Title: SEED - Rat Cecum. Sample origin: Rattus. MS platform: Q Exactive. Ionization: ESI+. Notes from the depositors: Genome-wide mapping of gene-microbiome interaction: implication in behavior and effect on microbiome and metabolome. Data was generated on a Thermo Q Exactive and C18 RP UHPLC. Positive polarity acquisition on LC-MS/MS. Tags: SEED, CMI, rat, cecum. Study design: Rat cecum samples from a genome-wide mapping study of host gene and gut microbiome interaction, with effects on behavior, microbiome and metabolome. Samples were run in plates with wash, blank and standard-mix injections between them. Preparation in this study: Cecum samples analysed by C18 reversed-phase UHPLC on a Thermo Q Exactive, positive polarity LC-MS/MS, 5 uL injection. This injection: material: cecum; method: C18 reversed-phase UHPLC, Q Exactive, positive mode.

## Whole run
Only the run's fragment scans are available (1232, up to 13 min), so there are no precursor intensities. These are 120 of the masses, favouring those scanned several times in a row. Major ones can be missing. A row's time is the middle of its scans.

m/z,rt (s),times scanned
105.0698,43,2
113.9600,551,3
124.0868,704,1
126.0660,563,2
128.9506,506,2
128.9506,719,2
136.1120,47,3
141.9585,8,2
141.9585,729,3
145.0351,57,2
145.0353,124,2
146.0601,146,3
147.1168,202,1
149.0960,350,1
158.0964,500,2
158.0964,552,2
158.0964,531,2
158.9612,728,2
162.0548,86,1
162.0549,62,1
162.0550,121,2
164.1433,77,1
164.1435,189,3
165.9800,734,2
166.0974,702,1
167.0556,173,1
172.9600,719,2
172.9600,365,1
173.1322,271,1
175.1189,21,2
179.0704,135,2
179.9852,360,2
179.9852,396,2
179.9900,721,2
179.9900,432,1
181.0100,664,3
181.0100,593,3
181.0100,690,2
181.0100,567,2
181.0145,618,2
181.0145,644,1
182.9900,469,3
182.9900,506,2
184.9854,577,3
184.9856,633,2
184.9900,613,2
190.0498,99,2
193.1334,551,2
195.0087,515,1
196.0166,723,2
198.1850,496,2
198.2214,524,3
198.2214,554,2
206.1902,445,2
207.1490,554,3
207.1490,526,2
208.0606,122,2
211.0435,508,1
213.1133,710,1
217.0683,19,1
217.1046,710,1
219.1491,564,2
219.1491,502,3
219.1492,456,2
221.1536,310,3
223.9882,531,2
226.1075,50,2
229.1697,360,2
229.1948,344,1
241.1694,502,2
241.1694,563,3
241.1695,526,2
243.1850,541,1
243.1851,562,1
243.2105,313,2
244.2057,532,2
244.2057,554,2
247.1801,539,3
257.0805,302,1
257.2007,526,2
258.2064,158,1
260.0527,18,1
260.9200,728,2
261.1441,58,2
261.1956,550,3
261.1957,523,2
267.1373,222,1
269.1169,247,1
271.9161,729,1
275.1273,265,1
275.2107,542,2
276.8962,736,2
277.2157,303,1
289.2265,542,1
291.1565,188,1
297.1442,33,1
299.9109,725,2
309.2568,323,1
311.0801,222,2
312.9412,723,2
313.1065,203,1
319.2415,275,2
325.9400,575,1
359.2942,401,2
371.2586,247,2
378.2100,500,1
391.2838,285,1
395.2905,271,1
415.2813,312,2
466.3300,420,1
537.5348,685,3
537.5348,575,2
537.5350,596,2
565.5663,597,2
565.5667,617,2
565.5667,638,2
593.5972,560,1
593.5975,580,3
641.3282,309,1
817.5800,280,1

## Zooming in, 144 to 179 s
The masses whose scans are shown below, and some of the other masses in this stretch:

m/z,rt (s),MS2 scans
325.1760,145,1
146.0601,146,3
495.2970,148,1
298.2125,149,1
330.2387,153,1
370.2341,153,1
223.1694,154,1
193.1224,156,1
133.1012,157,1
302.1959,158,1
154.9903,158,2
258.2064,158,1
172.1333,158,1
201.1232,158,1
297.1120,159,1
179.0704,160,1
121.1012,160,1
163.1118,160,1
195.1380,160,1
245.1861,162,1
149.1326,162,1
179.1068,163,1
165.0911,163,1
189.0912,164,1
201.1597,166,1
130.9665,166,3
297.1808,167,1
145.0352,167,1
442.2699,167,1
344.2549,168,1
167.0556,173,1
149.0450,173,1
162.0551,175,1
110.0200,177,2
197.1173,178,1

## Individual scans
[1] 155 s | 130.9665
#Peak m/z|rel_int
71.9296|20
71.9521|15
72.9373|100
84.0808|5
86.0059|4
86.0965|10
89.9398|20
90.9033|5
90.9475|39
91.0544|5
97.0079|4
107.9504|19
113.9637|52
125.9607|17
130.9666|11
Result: Reads as inorganic or metal-containing ion. Confidence 0.80.

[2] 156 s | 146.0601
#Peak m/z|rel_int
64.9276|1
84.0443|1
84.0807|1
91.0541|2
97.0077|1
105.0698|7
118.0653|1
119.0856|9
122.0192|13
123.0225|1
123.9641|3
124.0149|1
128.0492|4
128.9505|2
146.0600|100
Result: Ion formula C9H8NO+; adduct and structure open.

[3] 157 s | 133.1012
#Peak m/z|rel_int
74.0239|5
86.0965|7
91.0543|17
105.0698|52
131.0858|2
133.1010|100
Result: Precursor loses C2H4 to 105.0698, C3H6 to 91.0543. Small ions: 105.0698 C8H9+, 91.0543 C7H7+. Often a marker: 91.0543 (benzyl or tropylium); isomers are possible.

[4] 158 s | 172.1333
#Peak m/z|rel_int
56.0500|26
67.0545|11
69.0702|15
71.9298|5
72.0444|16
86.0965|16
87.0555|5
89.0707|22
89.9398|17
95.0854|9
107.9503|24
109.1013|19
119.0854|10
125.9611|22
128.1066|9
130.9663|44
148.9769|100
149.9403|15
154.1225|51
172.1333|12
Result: Ion formula C9H18NO2+; adduct and structure open. Much of the strong signal is not assigned to this ion.

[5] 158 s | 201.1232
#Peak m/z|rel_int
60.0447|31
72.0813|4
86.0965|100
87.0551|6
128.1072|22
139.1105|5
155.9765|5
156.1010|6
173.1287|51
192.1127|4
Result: Likely formula C9H16N2O3 ([M+H]+, ion C9H17N2O3+). Confidence 0.86.
Peak assignments: 60.0447 C2H6NO+; 72.0813 C4H10N+; 86.0965 C5H12N+; 87.0551 C3H7N2O+; 128.1072 C7H14NO+ (loss of C2H3NO2); 156.1010 C8H14NO2+ (loss of CH3NO); 173.1287 C8H17N2O2+ (loss of CO)
Chance of each structure for C9H16N2O3 [M+H]+: Cyclo-(Ile-Ser), CCC(C)C1NC(=O)C(CO)NC1=O 22%; CC(C)CC1N=C(O)C(CO)N=C1O 19%; not listed 59%

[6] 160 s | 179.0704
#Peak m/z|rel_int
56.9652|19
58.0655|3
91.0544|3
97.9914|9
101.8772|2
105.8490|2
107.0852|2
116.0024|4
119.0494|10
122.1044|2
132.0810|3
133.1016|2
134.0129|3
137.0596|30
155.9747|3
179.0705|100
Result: Likely formula C10H10O3 ([M+H]+, ion C10H11O3+). Confidence 0.84.
Peak assignments: 91.0544 C7H7+ (loss of C3H4O3); 107.0852 C8H11+ (loss of C2O3); 119.0494 C8H7O+ (loss of C2H4O2); 137.0596 C8H9O2+ (loss of C2H2O); 179.0705 C10H11O3+ precursor

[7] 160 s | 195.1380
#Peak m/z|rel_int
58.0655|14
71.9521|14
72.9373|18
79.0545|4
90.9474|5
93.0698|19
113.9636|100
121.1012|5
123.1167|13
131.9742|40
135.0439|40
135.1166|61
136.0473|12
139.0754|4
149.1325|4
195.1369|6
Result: Likely formula C12H18O2 ([M+H]+, ion C12H19O2+). Much of the strong signal is not assigned to this ion.

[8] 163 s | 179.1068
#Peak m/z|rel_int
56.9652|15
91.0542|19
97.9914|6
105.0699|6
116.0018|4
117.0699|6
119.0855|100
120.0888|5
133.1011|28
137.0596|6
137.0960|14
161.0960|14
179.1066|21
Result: Likely formula C11H14O2 ([M+H]+, ion C11H15O2+). Confidence 0.78.
Peak assignments: 91.0542 C7H7+ (loss of C4H8O2); 105.0699 C8H9+ (loss of C3H6O2); 117.0699 C9H9+ (loss of C2H6O2); 119.0855 C9H11+ (loss of C2H4O2); 133.1011 C10H13+ (loss of CH2O2); 137.0596 C8H9O2+ (loss of C3H6); 137.0960 C9H13O+ (loss of C2H2O); 161.0960 C11H13O+ (loss of H2O); 179.1066 C11H15O2+ precursor

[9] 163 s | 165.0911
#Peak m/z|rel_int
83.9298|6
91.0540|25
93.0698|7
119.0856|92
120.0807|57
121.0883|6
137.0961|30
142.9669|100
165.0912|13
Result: Precursor loses CO to 137.0961, CH2O2 to 119.0856. Small ions: 137.0961 C9H13O+, 120.0807 C8H10N+, 119.0856 C9H11+, 93.0698 C7H9+, 91.0540 C7H7+. Often a marker: 120.0807 (phenylalanine immonium), 91.0540 (benzyl or tropylium); isomers are possible.

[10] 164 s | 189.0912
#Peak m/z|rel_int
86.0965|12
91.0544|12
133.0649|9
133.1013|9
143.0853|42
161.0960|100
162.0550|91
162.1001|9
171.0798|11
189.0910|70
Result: Precursor loses H2O to 171.0798, CO to 161.0960, CH2O2 to 143.0853. Small ions: 143.0853 C11H11+, 133.1013 C10H13+, 91.0544 C7H7+, 86.0965 C5H12N+.

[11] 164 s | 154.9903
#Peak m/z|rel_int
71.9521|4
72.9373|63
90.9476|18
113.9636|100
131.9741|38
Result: Reads as inorganic or metal-containing ion. Confidence 0.80.

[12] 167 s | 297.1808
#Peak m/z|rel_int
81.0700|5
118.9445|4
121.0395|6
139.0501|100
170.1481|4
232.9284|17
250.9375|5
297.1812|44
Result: Likely formula C15H24N2O4 ([M+H]+, ion C15H25N2O4+). This scan alone may not settle the call. Confidence 0.78.
Peak assignments: 81.0700 C6H9+; 121.0395 C6H5N2O+; 139.0501 C6H7N2O2+; 297.1812 C15H25N2O4+ precursor
Chance of each structure for C15H24N2O4 [M+H]+: CCOC(=O)c1cnn(C)c1COC1CCCC(OC)C1 10%; not listed 90%

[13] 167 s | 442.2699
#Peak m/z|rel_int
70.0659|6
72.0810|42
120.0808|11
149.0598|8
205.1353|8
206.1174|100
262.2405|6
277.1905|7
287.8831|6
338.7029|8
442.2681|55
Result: Likely formula C25H35N3O4 ([M+H]+, ion C25H36N3O4+). Confidence 0.85.
Peak assignments: 70.0659 C4H8N+; 72.0810 C4H10N+; 120.0808 C8H10N+; 149.0598 C9H9O2+; 206.1174 C12H16NO2+; 277.1905 C16H25N2O2+; 442.2681 C25H36N3O4+ precursor

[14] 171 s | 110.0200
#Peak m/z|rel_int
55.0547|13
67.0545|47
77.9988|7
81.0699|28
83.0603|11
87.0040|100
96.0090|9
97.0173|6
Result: Reads as inorganic or metal-containing ion. This scan alone may not settle the call. Confidence 0.90.

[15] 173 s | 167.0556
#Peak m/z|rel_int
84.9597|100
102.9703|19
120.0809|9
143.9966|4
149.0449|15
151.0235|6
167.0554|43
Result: Precursor loses H2O to 149.0449.

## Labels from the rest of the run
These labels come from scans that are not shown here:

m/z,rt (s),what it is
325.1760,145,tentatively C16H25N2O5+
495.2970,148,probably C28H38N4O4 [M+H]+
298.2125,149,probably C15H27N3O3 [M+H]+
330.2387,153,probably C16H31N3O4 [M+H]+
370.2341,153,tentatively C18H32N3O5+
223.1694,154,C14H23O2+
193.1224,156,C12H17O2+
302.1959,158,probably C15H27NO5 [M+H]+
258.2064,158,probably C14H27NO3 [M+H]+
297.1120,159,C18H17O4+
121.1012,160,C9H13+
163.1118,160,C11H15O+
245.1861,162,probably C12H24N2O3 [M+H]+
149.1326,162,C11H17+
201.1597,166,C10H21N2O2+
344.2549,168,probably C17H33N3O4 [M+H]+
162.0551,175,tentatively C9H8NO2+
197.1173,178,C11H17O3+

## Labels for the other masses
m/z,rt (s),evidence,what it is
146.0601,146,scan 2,probably C9H8NO+
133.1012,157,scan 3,not assigned
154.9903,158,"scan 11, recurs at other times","probably an inorganic or metal-containing ion (perhaps background, or a peak's tail)"
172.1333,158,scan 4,probably C9H18NO2+ (the spectrum may be mixed)
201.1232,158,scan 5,probably C9H16N2O3 [M+H]+
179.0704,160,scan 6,probably C10H10O3 [M+H]+
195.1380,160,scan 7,probably C12H18O2 [M+H]+ (the spectrum may be mixed)
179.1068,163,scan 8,probably C11H14O2 [M+H]+
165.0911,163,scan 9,not assigned
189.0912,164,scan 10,not assigned
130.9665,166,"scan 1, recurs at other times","probably an inorganic or metal-containing ion (perhaps background, or a peak's tail)"
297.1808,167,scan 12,probably C15H24N2O4 [M+H]+
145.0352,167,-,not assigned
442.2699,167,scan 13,probably C25H35N3O4 [M+H]+
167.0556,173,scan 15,not assigned
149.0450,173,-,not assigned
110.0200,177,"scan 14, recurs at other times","probably an inorganic or metal-containing ion (perhaps background, or a peak's tail)"